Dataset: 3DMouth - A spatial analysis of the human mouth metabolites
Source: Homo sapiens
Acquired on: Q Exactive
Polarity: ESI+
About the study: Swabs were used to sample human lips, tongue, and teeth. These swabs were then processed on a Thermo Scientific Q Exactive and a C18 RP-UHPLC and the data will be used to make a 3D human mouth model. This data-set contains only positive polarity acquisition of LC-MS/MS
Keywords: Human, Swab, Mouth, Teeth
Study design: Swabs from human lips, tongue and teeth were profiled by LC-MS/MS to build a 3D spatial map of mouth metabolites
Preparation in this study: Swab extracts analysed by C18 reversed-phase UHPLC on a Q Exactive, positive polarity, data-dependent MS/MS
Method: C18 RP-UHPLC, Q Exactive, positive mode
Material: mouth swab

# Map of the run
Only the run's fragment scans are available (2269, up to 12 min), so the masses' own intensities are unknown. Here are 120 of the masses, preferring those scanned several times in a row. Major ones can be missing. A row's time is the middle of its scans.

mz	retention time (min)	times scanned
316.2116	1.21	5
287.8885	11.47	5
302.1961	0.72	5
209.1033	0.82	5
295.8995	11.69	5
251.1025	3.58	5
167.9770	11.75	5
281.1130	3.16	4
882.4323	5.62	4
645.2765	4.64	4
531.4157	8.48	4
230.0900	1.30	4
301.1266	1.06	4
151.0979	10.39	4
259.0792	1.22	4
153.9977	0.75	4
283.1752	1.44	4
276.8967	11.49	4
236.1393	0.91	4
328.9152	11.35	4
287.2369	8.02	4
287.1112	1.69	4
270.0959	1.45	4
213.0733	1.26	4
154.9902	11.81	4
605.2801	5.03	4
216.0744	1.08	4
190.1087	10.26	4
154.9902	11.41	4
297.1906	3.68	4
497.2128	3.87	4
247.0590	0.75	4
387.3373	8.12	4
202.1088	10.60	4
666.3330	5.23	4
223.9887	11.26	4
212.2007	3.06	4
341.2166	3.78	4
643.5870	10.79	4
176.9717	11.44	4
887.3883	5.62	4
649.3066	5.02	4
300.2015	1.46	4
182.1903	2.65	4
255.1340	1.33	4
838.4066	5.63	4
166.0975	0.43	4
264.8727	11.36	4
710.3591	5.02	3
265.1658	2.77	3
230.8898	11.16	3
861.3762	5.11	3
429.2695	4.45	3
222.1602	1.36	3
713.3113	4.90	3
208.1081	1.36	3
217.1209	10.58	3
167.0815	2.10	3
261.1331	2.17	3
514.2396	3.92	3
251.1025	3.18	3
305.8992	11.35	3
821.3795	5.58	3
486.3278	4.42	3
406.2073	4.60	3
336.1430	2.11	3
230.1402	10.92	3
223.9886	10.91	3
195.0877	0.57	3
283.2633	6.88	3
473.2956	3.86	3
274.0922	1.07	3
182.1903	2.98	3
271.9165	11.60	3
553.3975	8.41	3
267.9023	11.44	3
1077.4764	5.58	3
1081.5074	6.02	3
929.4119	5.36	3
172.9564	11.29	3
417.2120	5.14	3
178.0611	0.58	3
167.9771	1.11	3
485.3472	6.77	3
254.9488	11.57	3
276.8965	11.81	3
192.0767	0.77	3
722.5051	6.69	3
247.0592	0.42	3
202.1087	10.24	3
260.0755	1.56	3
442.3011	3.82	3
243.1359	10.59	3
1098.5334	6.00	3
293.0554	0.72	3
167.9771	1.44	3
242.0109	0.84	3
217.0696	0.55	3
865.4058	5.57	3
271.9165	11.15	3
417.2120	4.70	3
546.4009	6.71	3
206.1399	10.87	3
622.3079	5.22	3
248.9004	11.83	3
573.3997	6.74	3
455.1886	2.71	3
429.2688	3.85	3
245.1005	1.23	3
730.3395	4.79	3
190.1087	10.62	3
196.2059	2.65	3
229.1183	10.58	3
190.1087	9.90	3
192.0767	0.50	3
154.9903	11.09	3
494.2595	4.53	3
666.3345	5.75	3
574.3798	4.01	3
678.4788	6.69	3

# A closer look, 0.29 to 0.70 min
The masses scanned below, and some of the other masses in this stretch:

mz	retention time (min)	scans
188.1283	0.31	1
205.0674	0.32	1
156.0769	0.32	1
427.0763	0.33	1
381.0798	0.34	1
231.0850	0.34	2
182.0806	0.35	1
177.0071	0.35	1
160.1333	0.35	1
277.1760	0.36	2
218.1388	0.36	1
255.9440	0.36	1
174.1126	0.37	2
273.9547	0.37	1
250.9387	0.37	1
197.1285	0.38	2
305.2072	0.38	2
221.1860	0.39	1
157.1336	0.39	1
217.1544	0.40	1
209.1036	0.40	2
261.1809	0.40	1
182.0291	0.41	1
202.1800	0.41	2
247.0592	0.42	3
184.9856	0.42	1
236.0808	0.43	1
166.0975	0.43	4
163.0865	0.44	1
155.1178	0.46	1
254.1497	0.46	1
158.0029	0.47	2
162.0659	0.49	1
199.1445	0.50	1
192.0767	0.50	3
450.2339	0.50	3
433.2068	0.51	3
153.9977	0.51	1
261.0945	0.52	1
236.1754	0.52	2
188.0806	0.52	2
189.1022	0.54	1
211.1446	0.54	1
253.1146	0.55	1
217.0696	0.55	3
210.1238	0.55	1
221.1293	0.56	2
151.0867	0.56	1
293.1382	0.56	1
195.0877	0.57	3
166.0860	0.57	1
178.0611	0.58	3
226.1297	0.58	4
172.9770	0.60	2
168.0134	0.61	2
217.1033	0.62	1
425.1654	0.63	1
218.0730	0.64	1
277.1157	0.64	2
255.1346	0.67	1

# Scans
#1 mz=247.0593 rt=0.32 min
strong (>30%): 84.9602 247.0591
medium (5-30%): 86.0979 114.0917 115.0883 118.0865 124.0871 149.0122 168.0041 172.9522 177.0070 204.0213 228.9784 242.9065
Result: Small ions: 124.0871 C6H10N3+, 118.0865 C5H12NO2+, 114.0917 C6H12NO+. Formula: undetermined. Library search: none.

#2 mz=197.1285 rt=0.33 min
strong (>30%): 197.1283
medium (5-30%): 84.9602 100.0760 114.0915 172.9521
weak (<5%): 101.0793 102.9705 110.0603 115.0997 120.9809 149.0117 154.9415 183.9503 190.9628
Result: Ion formula probably C10H17N2O2+. A better scan would help confirm this.
Peaks:
  100.0760 C5H10NO+
  110.0603 C6H8NO+
  114.0915 C6H12NO+
  197.1283 C10H17N2O2+ (precursor)

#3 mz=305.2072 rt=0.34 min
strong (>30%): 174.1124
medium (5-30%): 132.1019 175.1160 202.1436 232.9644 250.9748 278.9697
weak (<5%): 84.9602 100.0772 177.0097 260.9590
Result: Candidate ion formulas, none certain: C14H29N2O5+ 0.17. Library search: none.

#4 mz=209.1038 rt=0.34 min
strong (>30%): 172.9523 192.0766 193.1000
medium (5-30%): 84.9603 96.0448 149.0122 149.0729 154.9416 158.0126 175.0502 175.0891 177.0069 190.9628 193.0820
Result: Ion formula probably C9H13N4O2+. A better scan would help confirm this. Some main peaks are unassigned, so the spectrum may be mixed.

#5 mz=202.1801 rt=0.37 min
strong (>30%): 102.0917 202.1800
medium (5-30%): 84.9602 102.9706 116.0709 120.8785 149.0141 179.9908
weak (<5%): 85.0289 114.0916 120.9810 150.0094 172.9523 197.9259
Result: [M+H]+ of C11H23NO2; a weak lead is 4-Hydroxy-1-(2-hydroxyethyl)-2,2,6,6-tetramethylpiperidine, CC1(C)CC(O)CC(C)(C)N1CCO or something close to it.

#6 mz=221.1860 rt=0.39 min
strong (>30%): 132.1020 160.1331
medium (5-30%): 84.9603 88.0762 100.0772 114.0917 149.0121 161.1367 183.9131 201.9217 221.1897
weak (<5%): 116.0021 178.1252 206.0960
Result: Small ions: 88.0762 C4H10NO+. Candidate ion formulas, none certain: C10H25N2O3+ 0.12. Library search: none.

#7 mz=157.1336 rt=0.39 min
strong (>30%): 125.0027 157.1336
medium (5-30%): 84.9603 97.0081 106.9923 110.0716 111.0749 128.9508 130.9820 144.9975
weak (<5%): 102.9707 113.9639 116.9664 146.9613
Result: Ion formula probably C8H17N2O+. A better scan would help confirm this.

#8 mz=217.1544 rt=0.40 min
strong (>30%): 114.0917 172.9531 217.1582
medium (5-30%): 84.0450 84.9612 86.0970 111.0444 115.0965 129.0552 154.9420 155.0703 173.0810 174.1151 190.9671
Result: C10H21N2O3+; most likely C10H20N2O3 as [M+H]+. No structure assigned. A better scan would help confirm this.
Peaks:
  84.0450 C4H6NO+
  86.0970 C5H12N+
  111.0444 C6H7O2+
  114.0917 C6H12NO+
  129.0552 C6H9O3+

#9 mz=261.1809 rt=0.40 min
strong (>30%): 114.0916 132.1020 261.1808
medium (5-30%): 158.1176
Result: Ion formula probably C12H25N2O4+.
Peaks:
  114.0916 C6H12NO+
  132.1020 C6H14NO2+
  158.1176 C8H16NO2+
  261.1808 C12H25N2O4+ (precursor)

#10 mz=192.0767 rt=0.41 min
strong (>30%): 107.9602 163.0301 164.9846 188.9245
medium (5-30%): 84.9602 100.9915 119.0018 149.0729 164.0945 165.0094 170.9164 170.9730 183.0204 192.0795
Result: Ion formula probably C9H10N3O2+. Some main peaks are unassigned, so the spectrum may be mixed.

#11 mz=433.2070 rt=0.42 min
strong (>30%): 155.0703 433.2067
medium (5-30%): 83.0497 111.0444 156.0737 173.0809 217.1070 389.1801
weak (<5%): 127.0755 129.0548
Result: [M+H]+ of C20H32O10; best candidate, uncertain: 1,4,7,14,17,20-hexaoxacyclohexacosane-8,13,21,26-tetrone, O=C1CCCCC(=O)OCCOCCOC(=O)CCCCC(=O)OCCOCCO1. Likely class: Carboxylic acids and derivatives.
Peaks:
  83.0497 C5H7O+
  111.0444 C6H7O2+
  127.0755 C7H11O2+
  129.0548 C6H9O3+
  173.0809 C8H13O4+
  217.1070 C10H17O5+
  389.1801 C18H29O9+
  433.2067 C20H33O10+ (precursor)
Ranked candidates for C20H32O10 [M+H]+:
  1,4,7,14,17,20-hexaoxacyclohexacosane-8,13,21,26-tetrone, O=C1CCCCC(=O)OCCOCCOC(=O)CCCCC(=O)OCCOCCO1 0.67
  other 0.33

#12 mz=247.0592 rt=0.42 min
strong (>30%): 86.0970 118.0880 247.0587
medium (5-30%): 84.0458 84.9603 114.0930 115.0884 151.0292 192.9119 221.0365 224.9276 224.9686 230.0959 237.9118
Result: Ion formula probably C9H12KN4O2+. This ion alone may not settle the call.

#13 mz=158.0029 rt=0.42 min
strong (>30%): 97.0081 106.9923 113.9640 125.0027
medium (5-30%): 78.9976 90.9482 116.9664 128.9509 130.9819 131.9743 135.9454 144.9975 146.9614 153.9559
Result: Likely inorganic or metal-containing ion.

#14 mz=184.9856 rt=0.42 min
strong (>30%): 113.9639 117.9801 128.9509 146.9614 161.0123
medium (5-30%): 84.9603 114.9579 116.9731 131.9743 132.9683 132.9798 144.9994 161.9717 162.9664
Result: Likely inorganic or metal-containing ion.

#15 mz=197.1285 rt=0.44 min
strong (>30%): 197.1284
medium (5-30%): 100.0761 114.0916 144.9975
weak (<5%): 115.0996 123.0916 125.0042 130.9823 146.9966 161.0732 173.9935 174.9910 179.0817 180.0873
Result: Ion formula probably C10H17N2O2+.

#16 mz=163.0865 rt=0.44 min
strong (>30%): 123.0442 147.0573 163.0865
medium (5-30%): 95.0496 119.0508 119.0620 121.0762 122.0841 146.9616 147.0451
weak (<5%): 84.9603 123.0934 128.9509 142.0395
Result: The ion is C9H11N2O+. A better scan would help confirm this.

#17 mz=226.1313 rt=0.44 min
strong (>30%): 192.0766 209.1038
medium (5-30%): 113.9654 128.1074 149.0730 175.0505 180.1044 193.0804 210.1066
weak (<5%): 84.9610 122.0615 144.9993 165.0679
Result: Ion formula probably C9H16N5O2+. Some main peaks are unassigned, so the spectrum may be mixed.

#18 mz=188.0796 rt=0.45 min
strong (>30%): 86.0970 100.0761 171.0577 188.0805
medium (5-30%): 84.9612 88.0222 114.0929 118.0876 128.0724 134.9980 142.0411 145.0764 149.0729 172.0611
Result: The ion is C8H11N3NaO+. This ion alone may not settle the call. Some main peaks are unassigned, so the spectrum may be mixed.

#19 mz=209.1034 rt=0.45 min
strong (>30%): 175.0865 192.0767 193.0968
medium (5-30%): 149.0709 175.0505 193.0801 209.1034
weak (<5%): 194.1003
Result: C9H13N4O2+; most likely C9H12N4O2 as [M+H]+. No structure assigned. Some main peaks are unassigned, so the spectrum may be mixed.

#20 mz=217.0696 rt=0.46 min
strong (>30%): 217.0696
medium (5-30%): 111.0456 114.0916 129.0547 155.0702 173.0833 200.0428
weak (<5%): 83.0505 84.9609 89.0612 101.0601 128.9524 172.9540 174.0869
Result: The ion is C8H10N4NaO2+. This ion alone may not settle the call.

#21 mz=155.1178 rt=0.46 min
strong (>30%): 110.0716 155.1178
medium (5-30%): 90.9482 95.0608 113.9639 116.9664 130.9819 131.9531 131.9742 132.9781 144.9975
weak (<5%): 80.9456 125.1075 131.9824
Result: C8H15N2O+; most likely C8H14N2O as [M+H]+. No structure assigned.

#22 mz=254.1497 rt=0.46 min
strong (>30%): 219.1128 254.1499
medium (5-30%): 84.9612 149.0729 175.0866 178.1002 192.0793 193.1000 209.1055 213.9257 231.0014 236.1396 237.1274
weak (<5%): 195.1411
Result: Ion formula probably C12H20N3O3+. This ion alone may not settle the call.
Peaks:
  175.0866 C10H11N2O+
  178.1002 C11H14O2+•
  192.0793 C11H12O3+•
  209.1055 C11H15NO3+•
  219.1128 C12H15N2O2+
  236.1396 C12H18N3O2+
  254.1499 C12H20N3O3+ (precursor)

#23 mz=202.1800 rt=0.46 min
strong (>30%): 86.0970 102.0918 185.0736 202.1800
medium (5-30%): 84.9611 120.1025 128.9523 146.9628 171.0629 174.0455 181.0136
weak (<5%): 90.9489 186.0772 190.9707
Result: C11H24NO2+; most likely C11H23NO2 as [M+H]+. No structure assigned.

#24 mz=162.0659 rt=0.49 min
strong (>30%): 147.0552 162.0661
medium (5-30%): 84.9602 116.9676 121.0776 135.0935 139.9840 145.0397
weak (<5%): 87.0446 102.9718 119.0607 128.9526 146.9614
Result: The ion is C8H8N3O+. A better scan would help confirm this.

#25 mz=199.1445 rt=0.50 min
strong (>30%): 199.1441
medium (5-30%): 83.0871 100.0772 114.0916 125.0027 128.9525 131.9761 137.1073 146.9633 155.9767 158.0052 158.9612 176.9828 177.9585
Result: Ion formula probably C10H19N2O2+. This ion alone may not settle the call.

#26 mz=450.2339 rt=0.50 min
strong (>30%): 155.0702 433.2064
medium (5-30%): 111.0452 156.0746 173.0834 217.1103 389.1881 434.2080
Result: The ion is C20H36NO10+. Likely class: Carboxylic acids and derivatives.
Peaks:
  111.0452 C6H7O2+
  173.0834 C11H11NO+•
  217.1103 C13H15NO2+•
  433.2064 C20H33O10+

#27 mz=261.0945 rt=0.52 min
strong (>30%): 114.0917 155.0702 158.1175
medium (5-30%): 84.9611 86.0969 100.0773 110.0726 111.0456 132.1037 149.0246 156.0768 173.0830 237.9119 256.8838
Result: Small ions: 156.0768 C6H10N3O2+, 114.0917 C6H12NO+, 86.0969 C5H12N+. Commonly read as 86.0969 (leucine or isoleucine immonium), though other structures fit. Formula: undetermined. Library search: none.

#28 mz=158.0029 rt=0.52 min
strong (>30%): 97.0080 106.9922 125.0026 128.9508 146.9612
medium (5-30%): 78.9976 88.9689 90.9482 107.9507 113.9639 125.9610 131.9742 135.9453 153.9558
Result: Likely inorganic or metal-containing ion. A better scan would help confirm this.

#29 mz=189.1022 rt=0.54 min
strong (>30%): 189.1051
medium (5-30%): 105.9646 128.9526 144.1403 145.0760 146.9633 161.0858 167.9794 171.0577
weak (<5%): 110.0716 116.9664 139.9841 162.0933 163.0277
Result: Small ions: 145.0760 C9H9N2+. Formula: undetermined. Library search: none.

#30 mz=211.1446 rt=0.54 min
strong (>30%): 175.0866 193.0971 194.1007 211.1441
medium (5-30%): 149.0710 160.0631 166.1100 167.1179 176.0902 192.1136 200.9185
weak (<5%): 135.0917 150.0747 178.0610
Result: C11H19N2O2+; most likely C11H18N2O2 as [M+H]+. No structure assigned. Some main peaks are unassigned, so the spectrum may be mixed.

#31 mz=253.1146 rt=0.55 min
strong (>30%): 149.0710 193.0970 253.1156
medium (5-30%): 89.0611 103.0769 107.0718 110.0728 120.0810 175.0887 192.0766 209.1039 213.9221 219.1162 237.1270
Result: Formula: undetermined. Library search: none.

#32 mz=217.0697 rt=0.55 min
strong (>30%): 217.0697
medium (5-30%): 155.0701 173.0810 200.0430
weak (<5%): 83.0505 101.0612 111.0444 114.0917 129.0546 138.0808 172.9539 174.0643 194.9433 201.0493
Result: The ion is C8H10N4NaO2+. This ion alone may not settle the call.
Peaks:
  111.0444 C6H7O2+
  129.0546 C7H8NNa+•
  173.0810 C7H10N4Na+
  174.0643 C7H9N3NaO+
  200.0430 C8H7N3NaO2+
  217.0697 C8H10N4NaO2+ (precursor)

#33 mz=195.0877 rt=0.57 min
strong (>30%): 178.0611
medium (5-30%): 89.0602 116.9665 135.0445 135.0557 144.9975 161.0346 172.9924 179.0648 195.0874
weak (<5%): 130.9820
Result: The ion is C8H11N4O2+.
Peaks:
  135.0557 C7H7N2O+
  178.0611 C8H8N3O2+
  195.0874 C8H11N4O2+ (precursor)
Ranked candidates for C8H10N4O2 [M+H]+:
  [3-(carbamoylamino)phenyl]urea, NC(=O)Nc1cccc(NC(N)=O)c1 0.38
  3-(2-carbamoylhydrazinyl)benzamide, NC(=O)NNc1cccc(C(N)=O)c1 0.04
  other 0.58

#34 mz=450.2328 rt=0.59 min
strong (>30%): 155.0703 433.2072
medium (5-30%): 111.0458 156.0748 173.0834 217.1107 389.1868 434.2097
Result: The ion is C20H36NO10+. Likely class: Carboxylic acids and derivatives.
Peaks:
  173.0834 C11H11NO+•
  217.1107 C13H15NO2+•
  433.2072 C20H33O10+

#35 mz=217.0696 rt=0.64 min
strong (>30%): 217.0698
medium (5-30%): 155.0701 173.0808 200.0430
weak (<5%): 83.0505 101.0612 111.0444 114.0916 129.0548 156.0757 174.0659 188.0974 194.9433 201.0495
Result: The ion is C8H10N4NaO2+. This ion alone may not settle the call.
Peaks:
  111.0444 C6H7O2+
  129.0548 C7H8NNa+•
  173.0808 C7H10N4Na+
  200.0430 C8H7N3NaO2+
  217.0698 C8H10N4NaO2+ (precursor)

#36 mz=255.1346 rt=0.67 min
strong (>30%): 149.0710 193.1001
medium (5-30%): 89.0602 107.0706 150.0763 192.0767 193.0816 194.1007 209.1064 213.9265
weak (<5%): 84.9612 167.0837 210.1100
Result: Ion formula probably C12H19N2O4+. A better scan would help confirm this.
Peaks:
  89.0602 C4H9O2+
  107.0706 C4H11O3+
  149.0710 C8H9N2O+

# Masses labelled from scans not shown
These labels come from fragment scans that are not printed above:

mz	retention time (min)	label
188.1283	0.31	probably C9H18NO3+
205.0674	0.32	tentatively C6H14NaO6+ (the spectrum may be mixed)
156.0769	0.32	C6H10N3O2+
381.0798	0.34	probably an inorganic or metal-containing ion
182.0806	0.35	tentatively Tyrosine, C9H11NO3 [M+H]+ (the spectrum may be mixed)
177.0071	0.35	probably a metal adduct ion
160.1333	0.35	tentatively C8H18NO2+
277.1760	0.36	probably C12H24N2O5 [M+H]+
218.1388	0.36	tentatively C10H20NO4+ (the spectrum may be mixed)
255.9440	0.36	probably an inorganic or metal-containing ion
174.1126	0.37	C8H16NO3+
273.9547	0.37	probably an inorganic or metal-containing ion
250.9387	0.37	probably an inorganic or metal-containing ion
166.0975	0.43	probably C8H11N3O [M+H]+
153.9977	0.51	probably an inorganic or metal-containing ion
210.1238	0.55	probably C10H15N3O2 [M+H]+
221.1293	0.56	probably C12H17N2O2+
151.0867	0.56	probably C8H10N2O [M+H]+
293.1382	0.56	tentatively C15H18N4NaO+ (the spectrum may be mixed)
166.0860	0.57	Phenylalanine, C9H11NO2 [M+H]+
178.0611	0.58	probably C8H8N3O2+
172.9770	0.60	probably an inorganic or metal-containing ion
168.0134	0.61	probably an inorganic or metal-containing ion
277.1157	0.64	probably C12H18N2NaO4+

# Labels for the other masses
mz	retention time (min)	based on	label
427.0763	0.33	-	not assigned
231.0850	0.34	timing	probably [M+Na]+ of the molecule that gives 209.1036 (C9H12N4O2)
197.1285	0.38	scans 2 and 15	tentatively C10H17N2O2+
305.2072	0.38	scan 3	not assigned
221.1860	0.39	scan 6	not assigned
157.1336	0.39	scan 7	tentatively C8H17N2O+
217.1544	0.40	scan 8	probably C10H20N2O3 [M+H]+
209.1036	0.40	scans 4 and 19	probably C9H12N4O2 [M+H]+ (the spectrum may be mixed)
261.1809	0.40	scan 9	tentatively C12H25N2O4+
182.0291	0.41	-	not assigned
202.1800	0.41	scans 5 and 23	tentatively 4-Hydroxy-1-(2-hydroxyethyl)-2,2,6,6-tetramethylpiperidine or an isomer, C11H23NO2 [M+H]+, usually a lab contaminant
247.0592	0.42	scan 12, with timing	probably [M+K]+ of the molecule that gives 209.1036 (C9H12N4O2)
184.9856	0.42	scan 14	probably an inorganic or metal-containing ion
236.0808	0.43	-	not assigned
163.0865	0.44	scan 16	probably C9H11N2O+
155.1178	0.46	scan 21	probably C8H14N2O [M+H]+
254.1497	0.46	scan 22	tentatively C12H20N3O3+
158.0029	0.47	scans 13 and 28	probably an inorganic or metal-containing ion
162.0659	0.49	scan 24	probably C8H8N3O+
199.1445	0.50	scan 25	tentatively C10H19N2O2+
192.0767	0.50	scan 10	tentatively C9H10N3O2+ (the spectrum may be mixed)
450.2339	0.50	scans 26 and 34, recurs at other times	C20H36NO10+ (perhaps background, or a peak's tail)
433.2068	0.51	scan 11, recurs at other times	tentatively 1,4,7,14,17,20-hexaoxacyclohexacosane-8,13,21,26-tetrone, C20H32O10 [M+H]+, usually a lab contaminant (perhaps background, or a peak's tail)
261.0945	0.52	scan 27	not assigned
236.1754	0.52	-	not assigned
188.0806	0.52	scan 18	probably C8H11N3NaO+ (the spectrum may be mixed)
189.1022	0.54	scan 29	not assigned
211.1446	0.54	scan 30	probably C11H18N2O2 [M+H]+ (the spectrum may be mixed)
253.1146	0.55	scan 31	not assigned
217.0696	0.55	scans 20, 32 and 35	probably C8H10N4NaO2+
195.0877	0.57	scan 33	C8H11N4O2+
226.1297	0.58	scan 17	tentatively C9H16N5O2+ (the spectrum may be mixed)
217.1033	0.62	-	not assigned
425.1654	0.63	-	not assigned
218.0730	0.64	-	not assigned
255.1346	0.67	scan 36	tentatively C12H19N2O4+

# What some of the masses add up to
- At 0.40 min, 3 masses probably come from one molecule, C9H12N4O2: 209.1036 [M+H]+, 231.0850 [M+Na]+ and 247.0592 [M+K]+.